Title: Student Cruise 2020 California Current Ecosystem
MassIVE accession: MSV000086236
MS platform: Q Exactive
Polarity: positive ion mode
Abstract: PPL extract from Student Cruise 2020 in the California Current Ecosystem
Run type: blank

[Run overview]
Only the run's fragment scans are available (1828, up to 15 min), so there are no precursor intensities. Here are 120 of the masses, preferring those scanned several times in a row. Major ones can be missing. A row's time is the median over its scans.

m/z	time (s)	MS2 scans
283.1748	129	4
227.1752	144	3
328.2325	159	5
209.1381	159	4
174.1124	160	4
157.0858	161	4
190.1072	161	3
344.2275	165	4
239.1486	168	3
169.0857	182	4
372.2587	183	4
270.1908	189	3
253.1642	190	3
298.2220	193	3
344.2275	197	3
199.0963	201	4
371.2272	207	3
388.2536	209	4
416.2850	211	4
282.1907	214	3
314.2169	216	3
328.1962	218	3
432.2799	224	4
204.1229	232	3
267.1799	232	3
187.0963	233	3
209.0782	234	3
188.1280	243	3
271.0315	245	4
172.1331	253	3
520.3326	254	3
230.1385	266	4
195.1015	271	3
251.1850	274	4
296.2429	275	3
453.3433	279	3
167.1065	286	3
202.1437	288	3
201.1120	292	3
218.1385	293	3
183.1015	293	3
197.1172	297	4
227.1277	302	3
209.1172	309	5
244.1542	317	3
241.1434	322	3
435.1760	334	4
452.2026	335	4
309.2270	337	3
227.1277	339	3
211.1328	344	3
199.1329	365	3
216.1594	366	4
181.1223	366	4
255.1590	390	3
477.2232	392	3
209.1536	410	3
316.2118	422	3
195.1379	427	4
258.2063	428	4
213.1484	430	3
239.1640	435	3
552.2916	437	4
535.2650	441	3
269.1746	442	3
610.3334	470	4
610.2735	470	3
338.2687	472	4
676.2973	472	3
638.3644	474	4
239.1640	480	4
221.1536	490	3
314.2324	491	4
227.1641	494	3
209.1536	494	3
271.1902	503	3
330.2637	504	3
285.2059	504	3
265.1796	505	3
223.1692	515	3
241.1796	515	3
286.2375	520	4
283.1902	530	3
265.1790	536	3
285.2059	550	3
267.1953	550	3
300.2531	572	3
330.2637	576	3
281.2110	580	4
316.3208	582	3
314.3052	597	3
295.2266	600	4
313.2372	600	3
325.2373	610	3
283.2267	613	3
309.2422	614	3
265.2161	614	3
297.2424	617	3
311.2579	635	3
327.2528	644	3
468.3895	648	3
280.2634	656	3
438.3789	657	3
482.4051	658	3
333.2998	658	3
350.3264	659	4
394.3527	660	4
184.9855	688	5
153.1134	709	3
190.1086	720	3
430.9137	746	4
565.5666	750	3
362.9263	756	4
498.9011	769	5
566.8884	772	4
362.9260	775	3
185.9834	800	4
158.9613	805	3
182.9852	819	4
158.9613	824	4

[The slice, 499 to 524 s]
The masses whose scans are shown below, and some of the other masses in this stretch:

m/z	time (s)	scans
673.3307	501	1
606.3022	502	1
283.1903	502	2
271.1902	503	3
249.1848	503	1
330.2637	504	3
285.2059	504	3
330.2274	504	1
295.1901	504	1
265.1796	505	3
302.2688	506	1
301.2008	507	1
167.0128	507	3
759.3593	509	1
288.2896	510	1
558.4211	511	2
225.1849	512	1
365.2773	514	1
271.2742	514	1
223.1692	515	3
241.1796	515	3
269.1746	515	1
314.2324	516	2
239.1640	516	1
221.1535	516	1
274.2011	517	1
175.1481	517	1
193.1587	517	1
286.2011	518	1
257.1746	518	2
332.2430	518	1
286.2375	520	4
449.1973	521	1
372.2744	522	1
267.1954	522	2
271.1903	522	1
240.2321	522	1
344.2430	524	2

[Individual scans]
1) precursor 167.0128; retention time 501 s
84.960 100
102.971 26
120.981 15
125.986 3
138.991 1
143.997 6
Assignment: Likely inorganic or metal-containing ion.

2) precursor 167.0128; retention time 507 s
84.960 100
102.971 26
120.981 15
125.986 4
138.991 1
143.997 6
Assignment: Likely inorganic or metal-containing ion.

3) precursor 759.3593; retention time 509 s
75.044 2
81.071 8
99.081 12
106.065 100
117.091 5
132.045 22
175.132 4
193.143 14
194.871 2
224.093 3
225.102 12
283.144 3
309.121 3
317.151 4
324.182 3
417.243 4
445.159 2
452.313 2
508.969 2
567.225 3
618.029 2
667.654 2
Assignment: Low-mass fragments fit 106.065 C7H8N+, 99.081 C6H11O+, 81.071 C6H9+. No formula scored well. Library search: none.

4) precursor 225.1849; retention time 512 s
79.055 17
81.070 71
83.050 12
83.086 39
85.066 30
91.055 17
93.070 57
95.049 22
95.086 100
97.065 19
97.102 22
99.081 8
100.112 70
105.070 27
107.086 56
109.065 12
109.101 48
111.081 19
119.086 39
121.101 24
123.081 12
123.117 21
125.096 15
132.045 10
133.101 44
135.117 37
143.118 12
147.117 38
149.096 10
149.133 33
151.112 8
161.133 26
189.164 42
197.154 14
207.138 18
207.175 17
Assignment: Composition C14H25O2+; not identified further.
Fragment ions:
79.055 C6H7+
81.070 C6H9+
83.050 C5H7O+
83.086 C6H11+
85.066 C5H9O+
91.055 C7H7+
93.070 C7H9+
95.049 C6H7O+
95.086 C7H11+
97.065 C6H9O+
97.102 C7H13+
99.081 C6H11O+
105.070 C8H9+
107.086 C8H11+
109.065 C7H9O+
109.101 C8H13+
111.081 C7H11O+
119.086 C9H11+
123.081 C8H11O+
123.117 C9H15+
125.096 C8H13O+
135.117 C10H15+ (loss of C4H10O2)
147.117 C11H15+
149.133 C11H17+ (loss of C3H8O2)
151.112 C10H15O+ (loss of C4H10O)
161.133 C12H17+
189.164 C14H21+ (loss of 2 H2O)
197.154 C12H21O2+ (loss of C2H4)
207.175 C14H23O+ (loss of H2O)

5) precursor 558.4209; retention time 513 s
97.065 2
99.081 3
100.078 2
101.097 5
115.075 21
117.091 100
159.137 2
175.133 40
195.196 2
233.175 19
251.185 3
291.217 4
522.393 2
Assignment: [M+NH4]+ of C27H56O10; best candidate, uncertain: PPG (9), CC(O)COC(C)COC(C)COC(C)COC(C)COC(C)COC(C)COC(C)COC(C)CO. Class: Organooxygen compounds.
Chance of each structure for C27H56O10 [M+NH4]+:
PPG (9), CC(O)COC(C)COC(C)COC(C)COC(C)COC(C)COC(C)COC(C)COC(C)CO, p=67%
not listed, p=33%
Fragment ions:
101.097 C6H13O+
115.075 C6H11O2+
117.091 C6H13O2+
175.133 C9H19O3+
233.175 C12H25O4+

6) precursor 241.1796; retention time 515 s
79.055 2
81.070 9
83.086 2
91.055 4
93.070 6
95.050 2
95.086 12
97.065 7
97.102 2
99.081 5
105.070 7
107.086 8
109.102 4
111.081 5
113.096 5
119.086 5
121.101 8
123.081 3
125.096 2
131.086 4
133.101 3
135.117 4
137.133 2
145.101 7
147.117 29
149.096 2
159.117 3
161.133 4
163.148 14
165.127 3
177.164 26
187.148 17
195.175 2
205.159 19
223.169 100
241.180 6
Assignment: Ion C14H25O3+, likely [M+H]+ of C14H24O3; structure open.
Fragment ions:
81.070 C6H9+
93.070 C7H9+
95.086 C7H11+
97.065 C6H9O+
99.081 C6H11O+
105.070 C8H9+
107.086 C8H11+
109.102 C8H13+
111.081 C7H11O+
113.096 C7H13O+
119.086 C9H11+
135.117 C10H15+
145.101 C11H13+
147.117 C11H15+
163.148 C12H19+ (loss of C2H6O3)
177.164 C13H21+ (loss of CH2O2 + H2O)
187.148 C14H19+ (loss of 3 H2O)
205.159 C14H21O+ (loss of 2 H2O)
223.169 C14H23O2+ (loss of H2O)
241.180 precursor

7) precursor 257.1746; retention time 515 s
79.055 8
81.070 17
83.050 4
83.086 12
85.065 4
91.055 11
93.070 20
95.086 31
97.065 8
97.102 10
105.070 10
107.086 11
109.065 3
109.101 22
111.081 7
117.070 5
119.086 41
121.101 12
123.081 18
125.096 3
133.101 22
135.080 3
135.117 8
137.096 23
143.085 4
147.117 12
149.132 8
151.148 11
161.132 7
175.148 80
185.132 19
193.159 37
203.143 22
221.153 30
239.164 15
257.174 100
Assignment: A weak lead: FA 14:2;O2, C14H24O4, [M+H]+.
Fragment ions:
79.055 C6H7+
81.070 C6H9+
83.050 C5H7O+
83.086 C6H11+
85.065 C5H9O+
91.055 C7H7+
93.070 C7H9+
95.086 C7H11+
97.065 C6H9O+
97.102 C7H13+
105.070 C8H9+
107.086 C8H11+
109.101 C8H13+
111.081 C7H11O+
117.070 C9H9+
119.086 C9H11+
123.081 C8H11O+
133.101 C10H13+
135.117 C10H15+
137.096 C9H13O+
143.085 C11H11+
147.117 C11H15+
149.132 C11H17+
151.148 C11H19+
161.132 C12H17+
175.148 C13H19+
185.132 C14H17+
193.159 C13H21O+ (loss of CH2O2 + H2O)
203.143 C14H19O+ (loss of 3 H2O)
221.153 C14H21O2+ (loss of 2 H2O)
239.164 C14H23O3+ (loss of H2O)
257.174 precursor

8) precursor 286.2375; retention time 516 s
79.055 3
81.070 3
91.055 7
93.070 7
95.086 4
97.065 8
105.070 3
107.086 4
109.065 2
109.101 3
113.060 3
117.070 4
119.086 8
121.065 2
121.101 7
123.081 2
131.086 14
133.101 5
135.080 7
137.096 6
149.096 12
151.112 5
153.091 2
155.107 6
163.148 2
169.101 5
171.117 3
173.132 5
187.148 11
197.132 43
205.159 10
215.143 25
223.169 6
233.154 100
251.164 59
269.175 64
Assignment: Composition C16H32NO3+; not identified further. A better scan would help confirm this. Some main peaks are unassigned, so the spectrum may be mixed.

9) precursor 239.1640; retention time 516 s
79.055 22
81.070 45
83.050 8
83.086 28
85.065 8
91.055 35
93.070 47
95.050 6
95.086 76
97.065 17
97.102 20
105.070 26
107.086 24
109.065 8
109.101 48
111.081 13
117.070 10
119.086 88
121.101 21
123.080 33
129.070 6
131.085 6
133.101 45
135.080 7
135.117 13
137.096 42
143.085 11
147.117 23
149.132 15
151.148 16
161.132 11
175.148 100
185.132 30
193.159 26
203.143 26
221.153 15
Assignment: Appears at about the same time as scan 7, and the two masses fit one molecule, C14H24O4, as [M+H]+ there and [M+H-H2O]+ here. The ion is then C14H23O3+.
Fragment ions:
79.055 C6H7+
81.070 C6H9+
83.050 C5H7O+
83.086 C6H11+
85.065 C5H9O+
91.055 C7H7+
93.070 C7H9+
95.050 C6H7O+
95.086 C7H11+
97.065 C6H9O+
97.102 C7H13+
105.070 C8H9+
107.086 C8H11+
109.065 C7H9O+
109.101 C8H13+
111.081 C7H11O+
117.070 C9H9+
119.086 C9H11+
123.080 C8H11O+
129.070 C10H9+
131.085 C10H11+
133.101 C10H13+
135.080 C9H11O+
135.117 C10H15+
137.096 C9H13O+
143.085 C11H11+
147.117 C11H15+ (loss of C3H8O3)
149.132 C11H17+ (loss of C3H6O3)
151.148 C11H19+ (loss of C3H4O3)
161.132 C12H17+ (loss of C2H6O3)
175.148 C13H19+ (loss of CH2O2 + H2O)
185.132 C14H17+ (loss of 3 H2O)
193.159 C13H21O+ (loss of CH2O2)
203.143 C14H19O+ (loss of 2 H2O)
221.153 C14H21O2+ (loss of H2O)

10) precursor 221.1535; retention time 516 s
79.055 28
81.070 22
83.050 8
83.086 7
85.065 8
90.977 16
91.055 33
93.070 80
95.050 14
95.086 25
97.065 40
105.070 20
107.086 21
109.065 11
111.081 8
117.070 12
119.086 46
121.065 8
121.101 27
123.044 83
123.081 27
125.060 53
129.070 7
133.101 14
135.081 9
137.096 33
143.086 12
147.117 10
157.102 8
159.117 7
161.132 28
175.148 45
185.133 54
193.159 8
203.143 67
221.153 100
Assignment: Comes out with scan 7, and together they fit one molecule, C14H24O4, as [M+H]+ there and [M+H-2H2O]+ here. So this ion is probably C14H21O2+.
Fragment ions:
79.055 C6H7+
81.070 C6H9+
83.050 C5H7O+
83.086 C6H11+
85.065 C5H9O+
91.055 C7H7+
93.070 C7H9+
95.050 C6H7O+
95.086 C7H11+
97.065 C6H9O+
105.070 C8H9+
107.086 C8H11+
109.065 C7H9O+
111.081 C7H11O+
117.070 C9H9+
119.086 C9H11+
121.065 C8H9O+
123.044 C7H7O2+ (loss of C7H14)
123.081 C8H11O+ (loss of C6H10O)
125.060 C7H9O2+ (loss of C7H12)
133.101 C10H13+ (loss of C4H8O2)
135.081 C9H11O+ (loss of C5H10O)
137.096 C9H13O+ (loss of C5H8O)
143.086 C11H11+
147.117 C11H15+ (loss of C3H6O2)
157.102 C12H13+
159.117 C12H15+ (loss of C2H6O2)
161.132 C12H17+ (loss of C2H4O2)
175.148 C13H19+ (loss of CH2O2)
185.133 C14H17+ (loss of 2 H2O)
193.159 C13H21O+ (loss of CO)
203.143 C14H19O+ (loss of H2O)
221.153 precursor

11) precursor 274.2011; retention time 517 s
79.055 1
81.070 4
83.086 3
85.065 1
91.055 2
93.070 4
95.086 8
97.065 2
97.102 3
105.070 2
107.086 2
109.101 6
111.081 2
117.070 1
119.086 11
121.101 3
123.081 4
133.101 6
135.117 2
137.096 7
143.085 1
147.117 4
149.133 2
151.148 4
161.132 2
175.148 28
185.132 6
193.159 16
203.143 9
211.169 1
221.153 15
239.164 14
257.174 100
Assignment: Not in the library, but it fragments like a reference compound (NC(CCCCCC(=O)O)CCCCC(=O)O) offset by +28.0313 = +C2H4. Ion C14H28NO4+, neutral C14H27NO4. The formula is firmer than the structure.
Fragment ions:
79.055 C6H7+
81.070 C6H9+
83.086 C6H11+
85.065 C5H9O+
91.055 C7H7+
93.070 C7H9+
95.086 C7H11+
97.065 C6H9O+
97.102 C7H13+
105.070 C8H9+
107.086 C8H11+
109.101 C8H13+
111.081 C7H11O+
119.086 C9H11+
123.081 C8H11O+
133.101 C10H13+
135.117 C10H15+
137.096 C9H13O+
147.117 C11H15+
149.133 C11H17+
151.148 C11H19+
161.132 C12H17+
175.148 C13H19+
185.132 C14H17+
193.159 C13H21O+
203.143 C14H19O+
221.153 C14H21O2+ (loss of 2 H2O + NH3)
239.164 C14H23O3+ (loss of H2O + NH3)
257.174 C14H25O4+ (loss of NH3)

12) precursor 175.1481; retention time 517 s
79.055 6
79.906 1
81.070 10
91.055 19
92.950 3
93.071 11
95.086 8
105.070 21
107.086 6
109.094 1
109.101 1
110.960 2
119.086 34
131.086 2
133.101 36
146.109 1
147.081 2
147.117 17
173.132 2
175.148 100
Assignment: Composition C13H19+; not identified further.
Fragment ions:
79.055 C6H7+ (loss of C7H12)
81.070 C6H9+ (loss of C7H10)
91.055 C7H7+ (loss of C6H12)
93.071 C7H9+ (loss of C6H10)
95.086 C7H11+ (loss of C6H8)
105.070 C8H9+ (loss of C5H10)
107.086 C8H11+ (loss of C5H8)
119.086 C9H11+ (loss of C4H8)
131.086 C10H11+ (loss of C3H8)
133.101 C10H13+ (loss of C3H6)
147.117 C11H15+ (loss of C2H4)
175.148 precursor

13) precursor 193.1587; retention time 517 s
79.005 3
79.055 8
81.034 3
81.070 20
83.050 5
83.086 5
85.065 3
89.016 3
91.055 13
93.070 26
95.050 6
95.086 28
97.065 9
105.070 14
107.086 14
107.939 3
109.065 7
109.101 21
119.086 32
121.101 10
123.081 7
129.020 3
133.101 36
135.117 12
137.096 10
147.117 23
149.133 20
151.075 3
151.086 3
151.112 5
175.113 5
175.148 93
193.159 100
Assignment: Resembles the [M+H-2H2O]+ spectrum of 12-Hydroxy lauric acid (O=C(O)CCCCCCCCCCCO, m/z 181.1587); the precursor differs by +C. Ion formula C13H21O+. The scaffold is a hypothesis.
Fragment ions:
79.055 C6H7+
81.034 C5H5O+
81.070 C6H9+
83.050 C5H7O+
83.086 C6H11+
85.065 C5H9O+
91.055 C7H7+
93.070 C7H9+
95.050 C6H7O+ (loss of C7H14)
95.086 C7H11+ (loss of C6H10O)
97.065 C6H9O+ (loss of C7H12)
105.070 C8H9+ (loss of C5H12O)
107.086 C8H11+ (loss of C5H10O)
109.065 C7H9O+ (loss of C6H12)
109.101 C8H13+ (loss of C5H8O)
119.086 C9H11+ (loss of C4H10O)
123.081 C8H11O+ (loss of C5H10)
133.101 C10H13+ (loss of C3H8O)
135.117 C10H15+ (loss of C3H6O)
137.096 C9H13O+ (loss of C4H8)
147.117 C11H15+ (loss of C2H6O)
149.133 C11H17+ (loss of C2H4O)
151.112 C10H15O+ (loss of C3H6)
175.148 C13H19+ (loss of H2O)
193.159 precursor

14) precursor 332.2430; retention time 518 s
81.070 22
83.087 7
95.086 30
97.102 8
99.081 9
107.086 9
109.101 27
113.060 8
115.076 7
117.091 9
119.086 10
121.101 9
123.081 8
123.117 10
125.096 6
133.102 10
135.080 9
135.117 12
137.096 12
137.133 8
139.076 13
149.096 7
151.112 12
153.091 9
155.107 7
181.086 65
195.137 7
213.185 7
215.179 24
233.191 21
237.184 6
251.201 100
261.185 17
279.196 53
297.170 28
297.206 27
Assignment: Ion C17H34NO5+, likely [M+NH4]+ of C17H30O5; structure open.
Fragment ions:
81.070 C6H9+
83.087 C6H11+
95.086 C7H11+
97.102 C7H13+
99.081 C6H11O+
107.086 C8H11+
109.101 C8H13+
113.060 C6H9O2+
115.076 C6H11O2+
117.091 C6H13O2+
119.086 C9H11+
123.081 C8H11O+
123.117 C9H15+
125.096 C8H13O+
133.102 C10H13+
135.080 C9H11O+
135.117 C10H15+
137.096 C9H13O+
137.133 C10H17+
139.076 C8H11O2+
149.096 C10H13O+
151.112 C10H15O+
153.091 C9H13O2+
155.107 C9H15O2+
181.086 C10H13O3+
213.185 C13H25O2+
215.179 C16H23+
233.191 C16H25O+
251.201 C16H27O2+
261.185 C17H25O2+
279.196 C17H27O3+ (loss of 2 H2O + NH3)
297.206 C17H29O4+ (loss of H2O + NH3)

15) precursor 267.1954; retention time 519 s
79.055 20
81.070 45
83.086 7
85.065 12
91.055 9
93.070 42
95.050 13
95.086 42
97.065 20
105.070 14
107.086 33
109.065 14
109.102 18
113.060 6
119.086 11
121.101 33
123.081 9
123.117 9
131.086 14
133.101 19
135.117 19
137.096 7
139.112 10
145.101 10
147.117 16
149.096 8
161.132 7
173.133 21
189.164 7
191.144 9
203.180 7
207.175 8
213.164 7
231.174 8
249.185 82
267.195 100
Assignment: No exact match. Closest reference: FA 18:2;O3 ([M+H-2H2O]+ 293.2111), shifted by -26.0157 (-C2H2). Ion formula C16H27O3+. The scaffold is a hypothesis.
Fragment ions:
79.055 C6H7+
81.070 C6H9+
83.086 C6H11+
91.055 C7H7+
93.070 C7H9+
95.050 C6H7O+
95.086 C7H11+
97.065 C6H9O+
105.070 C8H9+
107.086 C8H11+
109.065 C7H9O+
109.102 C8H13+
119.086 C9H11+
123.081 C8H11O+
123.117 C9H15+
131.086 C10H11+
133.101 C10H13+
135.117 C10H15+
137.096 C9H13O+
145.101 C11H13+
147.117 C11H15+
149.096 C10H13O+
161.132 C12H17+
173.133 C13H17+
203.180 C15H23+ (loss of CH2O2 + H2O)
213.164 C16H21+ (loss of 3 H2O)
231.174 C16H23O+ (loss of 2 H2O)
249.185 C16H25O2+ (loss of H2O)
267.195 precursor

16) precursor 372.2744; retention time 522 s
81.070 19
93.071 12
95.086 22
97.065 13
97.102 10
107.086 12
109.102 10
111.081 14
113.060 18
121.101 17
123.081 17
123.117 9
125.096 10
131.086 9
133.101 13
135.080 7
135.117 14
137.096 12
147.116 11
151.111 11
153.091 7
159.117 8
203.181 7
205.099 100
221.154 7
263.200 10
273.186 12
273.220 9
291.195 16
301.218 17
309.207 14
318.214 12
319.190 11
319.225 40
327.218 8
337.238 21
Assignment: Best ion formula, uncertain: C20H38NO5+.
Fragment ions:
81.070 C6H9+
93.071 C7H9+
95.086 C7H11+
97.065 C6H9O+
97.102 C7H13+
107.086 C8H11+
109.102 C8H13+
111.081 C7H11O+
113.060 C6H9O2+
123.081 C8H11O+
123.117 C9H15+
125.096 C8H13O+
131.086 C10H11+
133.101 C10H13+
135.080 C9H11O+
135.117 C10H15+
137.096 C9H13O+
147.116 C11H15+
151.111 C10H15O+
153.091 C9H13O2+
159.117 C12H15+
273.186 C18H25O2+
301.218 C20H29O2+
309.207 C18H29O4+
327.218 C18H31O5+ (loss of C2H7N)
337.238 C20H33O4+ (loss of H2O + NH3)

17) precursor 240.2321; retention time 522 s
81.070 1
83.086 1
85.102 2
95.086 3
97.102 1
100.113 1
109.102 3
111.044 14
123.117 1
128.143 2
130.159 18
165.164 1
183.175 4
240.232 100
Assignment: Composition C15H30NO+; not identified further.
Fragment ions:
81.070 C6H9+
83.086 C6H11+
85.102 C6H13+
95.086 C7H11+
109.102 C8H13+
128.143 C8H18N+
130.159 C8H20N+
183.175 C12H23O+ (loss of C3H7N)
240.232 precursor

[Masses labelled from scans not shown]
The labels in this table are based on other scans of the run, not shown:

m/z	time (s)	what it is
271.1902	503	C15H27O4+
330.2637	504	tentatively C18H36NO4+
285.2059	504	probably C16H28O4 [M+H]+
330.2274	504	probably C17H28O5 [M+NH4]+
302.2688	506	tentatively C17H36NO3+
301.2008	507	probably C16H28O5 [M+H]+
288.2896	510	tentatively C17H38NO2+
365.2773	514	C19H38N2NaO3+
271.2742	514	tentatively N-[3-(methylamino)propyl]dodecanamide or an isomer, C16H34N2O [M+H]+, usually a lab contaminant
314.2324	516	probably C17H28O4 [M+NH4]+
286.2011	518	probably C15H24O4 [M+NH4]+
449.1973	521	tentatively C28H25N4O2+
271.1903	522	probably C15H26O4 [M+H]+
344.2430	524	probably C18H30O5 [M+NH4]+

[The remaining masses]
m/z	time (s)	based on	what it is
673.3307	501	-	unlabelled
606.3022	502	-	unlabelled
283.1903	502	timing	probably [M+H-H2O]+ of the molecule that gives 301.2008 (C16H28O5)
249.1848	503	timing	probably [M+H-2H2O]+ of the molecule that gives 285.2059 (C16H28O4)
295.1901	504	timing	probably [M+H-H2O]+ of the molecule that gives 330.2274 (C17H28O5)
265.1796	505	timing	probably [M+H-2H2O]+ of the molecule that gives 301.2008 (C16H28O5)
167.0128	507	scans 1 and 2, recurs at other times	probably an inorganic or metal-containing ion (perhaps background, or a peak's tail)
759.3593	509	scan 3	unlabelled
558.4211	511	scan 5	tentatively PPG (9), C27H56O10 [M+NH4]+, usually a lab contaminant
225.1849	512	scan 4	C14H25O2+
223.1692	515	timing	probably [M+H-H2O]+ of the molecule that gives 241.1796 (C14H24O3)
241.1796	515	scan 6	probably C14H24O3 [M+H]+
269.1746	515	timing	probably [M+H]+ of the molecule that gives 286.2011 (C15H24O4)
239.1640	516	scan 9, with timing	probably [M+H-H2O]+ of the molecule that gives 257.1746 (tentatively FA 14:2;O2)
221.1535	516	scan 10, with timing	probably [M+H-2H2O]+ of the molecule that gives 257.1746 (tentatively FA 14:2;O2)
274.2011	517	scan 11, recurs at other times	C14H28NO4+ (perhaps background, or a peak's tail)
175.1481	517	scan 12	C13H19+
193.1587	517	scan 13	C13H21O+
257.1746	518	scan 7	tentatively FA 14:2;O2, C14H24O4 [M+H]+
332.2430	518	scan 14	probably C17H30O5 [M+NH4]+
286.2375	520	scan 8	probably C16H32NO3+ (the spectrum may be mixed)
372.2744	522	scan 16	tentatively C20H38NO5+
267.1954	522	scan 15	C16H27O3+
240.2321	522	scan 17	C15H30NO+

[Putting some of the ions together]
- At 504 s, 2 masses probably come from one molecule, C16H28O4: 285.2059 [M+H]+ and 249.1848 [M+H-2H2O]+.
- At 504 s, 2 masses probably come from one molecule, C17H28O5: 330.2274 [M+NH4]+ and 295.1901 [M+H-H2O]+.
- At 507 s, 3 masses probably come from one molecule, C16H28O5: 301.2008 [M+H]+, 283.1903 [M+H-H2O]+ and 265.1796 [M+H-2H2O]+.
- At 515 s, 2 masses probably come from one molecule, C14H24O3: 241.1796 [M+H]+ and 223.1692 [M+H-H2O]+.
- At 518 s, 2 masses probably come from one molecule, C15H24O4: 286.2011 [M+NH4]+ and 269.1746 [M+H]+.
- At 518 s, 3 masses probably come from one molecule, tentatively FA 14:2;O2 (C14H24O4): 257.1746 [M+H]+, 239.1640 [M+H-H2O]+ and 221.1535 [M+H-2H2O]+.